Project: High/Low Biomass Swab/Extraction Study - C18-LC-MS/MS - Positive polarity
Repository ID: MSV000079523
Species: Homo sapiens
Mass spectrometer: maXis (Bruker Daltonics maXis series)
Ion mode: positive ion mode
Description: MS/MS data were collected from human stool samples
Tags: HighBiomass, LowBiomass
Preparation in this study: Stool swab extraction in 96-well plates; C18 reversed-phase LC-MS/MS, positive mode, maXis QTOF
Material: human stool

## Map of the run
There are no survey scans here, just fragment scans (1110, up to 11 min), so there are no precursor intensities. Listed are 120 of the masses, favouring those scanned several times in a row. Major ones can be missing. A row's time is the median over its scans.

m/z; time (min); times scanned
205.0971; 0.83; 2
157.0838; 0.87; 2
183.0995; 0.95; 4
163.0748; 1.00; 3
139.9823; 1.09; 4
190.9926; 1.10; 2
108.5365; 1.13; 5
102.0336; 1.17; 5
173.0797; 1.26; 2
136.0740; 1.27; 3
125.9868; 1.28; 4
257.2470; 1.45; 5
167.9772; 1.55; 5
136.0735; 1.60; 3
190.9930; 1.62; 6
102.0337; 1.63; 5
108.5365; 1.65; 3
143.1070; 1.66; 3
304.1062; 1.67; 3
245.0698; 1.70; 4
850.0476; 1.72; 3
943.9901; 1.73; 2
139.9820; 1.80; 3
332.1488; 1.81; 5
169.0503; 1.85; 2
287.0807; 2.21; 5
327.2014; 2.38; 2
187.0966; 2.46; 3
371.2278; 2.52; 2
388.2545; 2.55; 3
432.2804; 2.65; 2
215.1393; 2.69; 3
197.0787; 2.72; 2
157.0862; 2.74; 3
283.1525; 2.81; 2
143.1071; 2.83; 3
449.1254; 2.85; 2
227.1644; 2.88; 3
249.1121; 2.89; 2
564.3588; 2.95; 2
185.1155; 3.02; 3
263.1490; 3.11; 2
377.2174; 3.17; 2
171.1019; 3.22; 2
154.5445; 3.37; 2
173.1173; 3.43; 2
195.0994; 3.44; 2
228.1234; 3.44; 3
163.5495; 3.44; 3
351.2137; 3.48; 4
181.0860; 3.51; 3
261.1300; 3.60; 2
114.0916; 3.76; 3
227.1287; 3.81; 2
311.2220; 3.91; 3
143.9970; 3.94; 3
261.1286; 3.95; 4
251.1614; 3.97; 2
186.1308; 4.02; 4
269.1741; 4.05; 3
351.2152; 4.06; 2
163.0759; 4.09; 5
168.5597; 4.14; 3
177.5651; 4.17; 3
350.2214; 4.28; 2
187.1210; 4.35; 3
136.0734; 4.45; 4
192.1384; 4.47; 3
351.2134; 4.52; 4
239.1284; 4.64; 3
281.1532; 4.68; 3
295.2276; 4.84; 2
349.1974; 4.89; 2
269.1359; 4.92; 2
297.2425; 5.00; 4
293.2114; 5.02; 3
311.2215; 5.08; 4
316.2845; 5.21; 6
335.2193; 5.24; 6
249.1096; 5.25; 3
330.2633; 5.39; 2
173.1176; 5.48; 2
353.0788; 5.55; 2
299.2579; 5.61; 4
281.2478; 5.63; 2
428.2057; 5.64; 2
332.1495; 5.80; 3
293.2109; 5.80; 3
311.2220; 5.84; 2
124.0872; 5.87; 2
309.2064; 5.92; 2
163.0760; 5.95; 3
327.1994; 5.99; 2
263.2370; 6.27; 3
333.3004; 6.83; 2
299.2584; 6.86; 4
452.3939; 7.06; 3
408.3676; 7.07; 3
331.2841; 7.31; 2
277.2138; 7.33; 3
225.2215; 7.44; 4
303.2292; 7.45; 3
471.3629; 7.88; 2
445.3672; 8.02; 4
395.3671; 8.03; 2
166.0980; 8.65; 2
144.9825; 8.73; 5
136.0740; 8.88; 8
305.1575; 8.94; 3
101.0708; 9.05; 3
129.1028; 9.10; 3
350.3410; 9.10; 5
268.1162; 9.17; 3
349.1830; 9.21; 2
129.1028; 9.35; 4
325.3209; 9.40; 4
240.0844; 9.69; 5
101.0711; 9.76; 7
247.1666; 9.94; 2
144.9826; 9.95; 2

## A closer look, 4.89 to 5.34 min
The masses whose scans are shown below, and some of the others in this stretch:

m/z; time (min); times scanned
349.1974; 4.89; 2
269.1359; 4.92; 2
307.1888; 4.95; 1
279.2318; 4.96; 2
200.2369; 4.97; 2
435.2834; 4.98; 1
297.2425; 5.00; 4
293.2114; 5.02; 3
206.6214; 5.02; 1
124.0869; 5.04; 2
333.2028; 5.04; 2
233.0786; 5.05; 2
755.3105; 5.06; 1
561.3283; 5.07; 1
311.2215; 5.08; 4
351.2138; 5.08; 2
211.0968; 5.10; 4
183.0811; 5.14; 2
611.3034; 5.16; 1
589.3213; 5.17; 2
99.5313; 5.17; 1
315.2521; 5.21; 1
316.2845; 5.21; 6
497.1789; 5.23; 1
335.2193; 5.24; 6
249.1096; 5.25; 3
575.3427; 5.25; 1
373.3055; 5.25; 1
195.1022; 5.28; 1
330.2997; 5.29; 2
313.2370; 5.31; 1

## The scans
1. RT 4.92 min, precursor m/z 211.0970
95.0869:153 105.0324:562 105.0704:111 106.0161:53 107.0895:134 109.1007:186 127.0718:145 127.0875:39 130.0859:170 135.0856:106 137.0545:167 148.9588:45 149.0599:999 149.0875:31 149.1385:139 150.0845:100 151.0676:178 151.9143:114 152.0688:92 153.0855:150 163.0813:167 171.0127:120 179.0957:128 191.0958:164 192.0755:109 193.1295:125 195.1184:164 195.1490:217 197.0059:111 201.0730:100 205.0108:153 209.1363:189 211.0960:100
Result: Assigned ions: 149.0599 C9H9O2+, 109.1007 C8H13+, 105.0704 C8H9+, 105.0324 C7H5O+, 95.0869 C7H11+. C11H15O4+; most likely C11H14O4 as [M+H]+. No structure assigned. Much of the strong signal is not assigned to this ion.

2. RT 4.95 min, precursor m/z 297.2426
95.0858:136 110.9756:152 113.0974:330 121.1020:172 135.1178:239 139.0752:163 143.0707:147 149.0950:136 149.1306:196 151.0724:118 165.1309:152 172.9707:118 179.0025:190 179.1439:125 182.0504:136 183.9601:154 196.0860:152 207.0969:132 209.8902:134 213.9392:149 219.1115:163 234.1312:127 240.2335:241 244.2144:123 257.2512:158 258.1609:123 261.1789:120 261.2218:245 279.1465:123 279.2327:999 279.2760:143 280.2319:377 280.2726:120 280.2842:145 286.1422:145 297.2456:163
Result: Precursor loses H2O to 279.2327, 2 H2O to 261.2218. Assigned product ions: 279.2327 C18H31O2+, 113.0974 C7H13O+. Composition C18H33O3+; not identified further. Much of the strong signal is not assigned to this ion.

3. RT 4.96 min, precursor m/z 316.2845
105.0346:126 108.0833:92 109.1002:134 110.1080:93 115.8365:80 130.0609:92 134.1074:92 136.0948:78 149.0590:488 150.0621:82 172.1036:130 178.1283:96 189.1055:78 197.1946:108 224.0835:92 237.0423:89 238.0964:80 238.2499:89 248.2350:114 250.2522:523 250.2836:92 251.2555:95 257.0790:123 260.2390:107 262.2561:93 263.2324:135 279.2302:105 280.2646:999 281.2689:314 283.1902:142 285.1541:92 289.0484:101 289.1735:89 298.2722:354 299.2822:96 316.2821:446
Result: Precursor loses H2O to 298.2722, 2 H2O to 280.2646. Assigned ions: 298.2722 C18H36NO2+, 280.2646 C18H34NO+, 250.2522 C17H32N+. Ion formula probably C18H38NO3+. Confidence 0.81.

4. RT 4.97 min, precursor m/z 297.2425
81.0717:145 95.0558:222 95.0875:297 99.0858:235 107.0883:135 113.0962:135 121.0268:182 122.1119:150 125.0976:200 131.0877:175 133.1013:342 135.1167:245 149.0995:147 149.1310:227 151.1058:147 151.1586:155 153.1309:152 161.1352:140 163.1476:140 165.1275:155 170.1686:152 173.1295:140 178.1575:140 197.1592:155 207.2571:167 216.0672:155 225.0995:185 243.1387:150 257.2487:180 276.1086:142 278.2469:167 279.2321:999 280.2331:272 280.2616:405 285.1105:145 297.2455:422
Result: Precursor loses H2O to 279.2321. Assigned ions: 279.2321 C18H31O2+, 133.1013 C10H13+. Composition C18H33O3+; not identified further. Much of the strong signal is not assigned to this ion.

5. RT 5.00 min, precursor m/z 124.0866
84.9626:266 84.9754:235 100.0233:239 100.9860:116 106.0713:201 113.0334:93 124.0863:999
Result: Composition C6H10N3+; not identified further. A better scan would help confirm this.

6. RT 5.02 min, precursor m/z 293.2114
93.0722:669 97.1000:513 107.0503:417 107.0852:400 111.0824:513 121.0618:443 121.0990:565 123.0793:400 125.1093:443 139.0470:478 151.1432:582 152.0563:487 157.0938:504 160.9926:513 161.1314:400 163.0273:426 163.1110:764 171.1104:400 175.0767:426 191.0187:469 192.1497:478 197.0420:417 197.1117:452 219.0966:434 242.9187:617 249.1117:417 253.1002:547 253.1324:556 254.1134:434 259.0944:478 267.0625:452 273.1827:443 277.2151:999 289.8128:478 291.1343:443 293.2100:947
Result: Fragments: 163.1110 C11H15O+, 107.0852 C8H11+, 107.0503 C7H7O+, 97.1000 C7H13+. Ion formula probably C18H29O3+. Much of the strong signal is not assigned to this ion.

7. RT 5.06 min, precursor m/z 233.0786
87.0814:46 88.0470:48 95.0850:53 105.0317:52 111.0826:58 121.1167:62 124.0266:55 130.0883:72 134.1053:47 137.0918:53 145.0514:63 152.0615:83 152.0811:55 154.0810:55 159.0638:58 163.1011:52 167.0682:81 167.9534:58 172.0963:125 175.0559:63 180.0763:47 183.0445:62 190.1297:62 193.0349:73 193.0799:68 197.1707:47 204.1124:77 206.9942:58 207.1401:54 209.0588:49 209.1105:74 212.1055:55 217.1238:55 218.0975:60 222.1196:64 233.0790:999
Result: Ion formula probably C11H14NaO4+. This ion alone may not settle the call.

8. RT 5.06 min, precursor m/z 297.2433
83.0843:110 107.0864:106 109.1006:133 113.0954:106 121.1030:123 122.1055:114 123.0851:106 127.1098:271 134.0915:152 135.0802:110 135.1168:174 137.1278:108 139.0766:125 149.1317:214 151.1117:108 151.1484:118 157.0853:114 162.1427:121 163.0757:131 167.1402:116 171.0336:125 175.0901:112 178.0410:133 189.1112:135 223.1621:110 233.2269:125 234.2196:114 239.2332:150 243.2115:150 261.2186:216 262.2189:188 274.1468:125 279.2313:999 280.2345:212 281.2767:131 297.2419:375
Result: Precursor loses H2O to 279.2313, 3 H2O to 243.2115, CH2O2 + H2O to 233.2269. Assigned ions: 279.2313 C18H31O2+, 243.2115 C18H27+, 149.1317 C11H17+, 139.0766 C8H11O2+, 135.1168 C10H15+, 109.1006 C8H13+. Composition C18H33O3+; not identified further.

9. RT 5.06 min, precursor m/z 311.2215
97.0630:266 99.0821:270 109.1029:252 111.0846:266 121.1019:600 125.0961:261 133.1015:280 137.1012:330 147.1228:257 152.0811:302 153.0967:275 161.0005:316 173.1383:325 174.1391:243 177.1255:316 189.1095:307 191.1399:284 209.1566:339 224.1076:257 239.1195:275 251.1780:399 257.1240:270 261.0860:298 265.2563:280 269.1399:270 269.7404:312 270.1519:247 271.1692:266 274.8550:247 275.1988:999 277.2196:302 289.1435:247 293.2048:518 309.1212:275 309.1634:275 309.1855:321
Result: Precursor loses 2 H2O to 275.1988. Fragment formulas: 275.1988 C18H27O2+, 133.1015 C10H13+, 121.1019 C9H13+, 99.0821 C6H11O+. Ion formula probably C18H31O4+. Much of the strong signal is not assigned to this ion.

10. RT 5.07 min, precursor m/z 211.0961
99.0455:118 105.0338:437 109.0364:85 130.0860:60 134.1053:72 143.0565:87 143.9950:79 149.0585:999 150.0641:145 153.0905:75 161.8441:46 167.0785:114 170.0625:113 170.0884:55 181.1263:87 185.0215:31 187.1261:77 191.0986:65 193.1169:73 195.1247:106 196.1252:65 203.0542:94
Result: Fragments: 149.0585 C9H9O2+, 105.0338 C7H5O+. [M+H]+ of C11H14O4; best candidate, uncertain: 2-(2-Hydroxyethoxy)ethyl benzoate, O=C(OCCOCCO)c1ccccc1. Confidence 0.58.
Ranked candidates for C11H14O4 [M+H]+: 0.58 2-(2-Hydroxyethoxy)ethyl benzoate, O=C(OCCOCCO)c1ccccc1 | 0.42 not listed

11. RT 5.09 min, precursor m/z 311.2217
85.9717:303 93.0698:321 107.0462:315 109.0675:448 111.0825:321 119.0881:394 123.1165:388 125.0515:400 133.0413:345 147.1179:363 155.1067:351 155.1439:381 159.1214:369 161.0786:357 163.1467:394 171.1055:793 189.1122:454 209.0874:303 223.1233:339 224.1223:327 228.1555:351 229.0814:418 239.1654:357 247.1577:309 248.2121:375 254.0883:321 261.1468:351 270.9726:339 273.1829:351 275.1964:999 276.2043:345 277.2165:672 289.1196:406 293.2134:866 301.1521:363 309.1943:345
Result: Ion formula probably C18H31O4+. Much of the strong signal is not assigned to this ion.

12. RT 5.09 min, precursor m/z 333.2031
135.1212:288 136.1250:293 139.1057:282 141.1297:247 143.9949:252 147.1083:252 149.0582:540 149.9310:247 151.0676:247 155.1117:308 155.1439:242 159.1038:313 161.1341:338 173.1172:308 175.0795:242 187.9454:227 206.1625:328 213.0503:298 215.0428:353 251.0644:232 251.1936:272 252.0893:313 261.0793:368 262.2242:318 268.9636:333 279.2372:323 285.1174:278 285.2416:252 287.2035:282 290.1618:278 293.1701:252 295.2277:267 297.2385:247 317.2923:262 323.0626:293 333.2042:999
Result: Composition C18H30NaO4+; not identified further. This ion alone may not settle the call. Much of the strong signal is not assigned to this ion.

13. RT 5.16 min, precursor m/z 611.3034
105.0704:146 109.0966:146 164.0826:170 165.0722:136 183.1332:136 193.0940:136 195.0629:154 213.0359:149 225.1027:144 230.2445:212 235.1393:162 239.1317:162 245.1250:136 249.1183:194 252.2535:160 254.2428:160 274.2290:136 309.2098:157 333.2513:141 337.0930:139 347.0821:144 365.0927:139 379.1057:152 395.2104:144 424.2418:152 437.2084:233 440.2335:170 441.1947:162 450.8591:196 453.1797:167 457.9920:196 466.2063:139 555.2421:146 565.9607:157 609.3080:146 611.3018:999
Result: Precursor loses C4H8 to 555.2421. Composition C29H48NaO12+; not identified further. This ion alone may not settle the call. Much of the strong signal is not assigned to this ion.

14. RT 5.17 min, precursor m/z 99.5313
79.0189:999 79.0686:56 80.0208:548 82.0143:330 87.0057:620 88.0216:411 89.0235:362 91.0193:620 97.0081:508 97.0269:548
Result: Not annotated.

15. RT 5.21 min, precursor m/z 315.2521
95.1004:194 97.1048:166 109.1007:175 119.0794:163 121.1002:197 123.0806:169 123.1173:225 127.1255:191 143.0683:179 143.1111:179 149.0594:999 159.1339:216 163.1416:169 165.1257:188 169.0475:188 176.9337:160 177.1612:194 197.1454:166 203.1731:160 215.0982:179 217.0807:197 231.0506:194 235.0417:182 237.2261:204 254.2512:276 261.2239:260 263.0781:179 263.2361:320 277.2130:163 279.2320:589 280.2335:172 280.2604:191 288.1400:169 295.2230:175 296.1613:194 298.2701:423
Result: Precursor loses 2 H2O to 279.2320. Ion formula probably C18H35O4+. A better scan would help confirm this. Much of the strong signal is not assigned to this ion.

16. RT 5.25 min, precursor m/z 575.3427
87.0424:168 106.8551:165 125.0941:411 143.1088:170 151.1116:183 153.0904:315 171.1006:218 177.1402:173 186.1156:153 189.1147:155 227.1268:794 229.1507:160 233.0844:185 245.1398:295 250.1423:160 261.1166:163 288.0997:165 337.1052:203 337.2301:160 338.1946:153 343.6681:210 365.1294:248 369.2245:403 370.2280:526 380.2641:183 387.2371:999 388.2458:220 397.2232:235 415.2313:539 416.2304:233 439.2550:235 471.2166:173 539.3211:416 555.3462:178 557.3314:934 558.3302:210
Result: Precursor loses H2O to 557.3314, 2 H2O to 539.3211. Fragment formulas: 557.3314 C29H49O10+, 539.3211 C29H47O9+, 415.2313 C21H35O8+, 387.2371 C20H35O7+, 369.2245 C20H33O6+, 227.1268 C12H19O4+. C29H51O11+; most likely C29H50O11 as [M+H]+. No structure assigned. Confidence 0.89. Class: Glycerolipids.

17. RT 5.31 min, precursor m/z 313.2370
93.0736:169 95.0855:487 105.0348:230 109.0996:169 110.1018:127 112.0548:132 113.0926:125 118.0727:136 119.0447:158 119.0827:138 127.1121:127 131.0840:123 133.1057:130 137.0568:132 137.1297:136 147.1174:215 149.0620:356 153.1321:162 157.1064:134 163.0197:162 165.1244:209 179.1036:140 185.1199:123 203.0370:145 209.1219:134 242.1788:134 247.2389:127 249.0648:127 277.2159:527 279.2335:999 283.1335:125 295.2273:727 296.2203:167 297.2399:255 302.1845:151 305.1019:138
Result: Precursor loses H2O to 295.2273, 2 H2O to 277.2159. Composition C18H33O4+; not identified further. Much of the strong signal is not assigned to this ion.

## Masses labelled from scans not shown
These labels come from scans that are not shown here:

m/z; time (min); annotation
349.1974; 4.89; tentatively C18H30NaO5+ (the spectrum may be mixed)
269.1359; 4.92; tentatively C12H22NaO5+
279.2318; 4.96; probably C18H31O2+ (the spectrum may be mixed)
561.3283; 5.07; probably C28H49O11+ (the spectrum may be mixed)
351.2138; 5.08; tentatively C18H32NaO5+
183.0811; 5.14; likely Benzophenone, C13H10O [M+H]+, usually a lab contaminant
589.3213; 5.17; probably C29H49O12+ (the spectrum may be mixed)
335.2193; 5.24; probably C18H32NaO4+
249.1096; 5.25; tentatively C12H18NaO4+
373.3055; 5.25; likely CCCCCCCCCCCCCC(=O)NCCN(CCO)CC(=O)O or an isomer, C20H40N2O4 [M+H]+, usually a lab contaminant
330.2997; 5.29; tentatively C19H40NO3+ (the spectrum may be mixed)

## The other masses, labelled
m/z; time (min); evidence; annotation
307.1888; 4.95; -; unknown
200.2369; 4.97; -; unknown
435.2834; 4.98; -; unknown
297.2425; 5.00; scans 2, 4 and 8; probably C18H33O3+ (the spectrum may be mixed)
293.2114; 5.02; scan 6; tentatively C18H29O3+ (the spectrum may be mixed)
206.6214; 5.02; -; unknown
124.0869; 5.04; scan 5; probably C6H10N3+
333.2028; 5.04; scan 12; probably C18H30NaO4+ (the spectrum may be mixed)
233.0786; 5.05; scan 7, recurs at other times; tentatively C11H14NaO4+ (perhaps background, or a peak's tail)
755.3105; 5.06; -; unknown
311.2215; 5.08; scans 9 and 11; tentatively C18H31O4+ (the spectrum may be mixed)
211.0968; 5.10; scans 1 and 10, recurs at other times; tentatively 2-(2-Hydroxyethoxy)ethyl benzoate, C11H14O4 [M+H]+, usually a lab contaminant (perhaps background, or a peak's tail)
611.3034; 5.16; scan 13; probably C29H48NaO12+ (the spectrum may be mixed)
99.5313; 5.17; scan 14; unknown
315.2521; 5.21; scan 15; tentatively C18H35O4+ (the spectrum may be mixed)
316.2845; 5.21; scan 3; tentatively C18H38NO3+
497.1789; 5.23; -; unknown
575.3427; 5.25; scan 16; probably C29H50O11 [M+H]+
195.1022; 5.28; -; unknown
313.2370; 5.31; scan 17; probably C18H33O4+ (the spectrum may be mixed)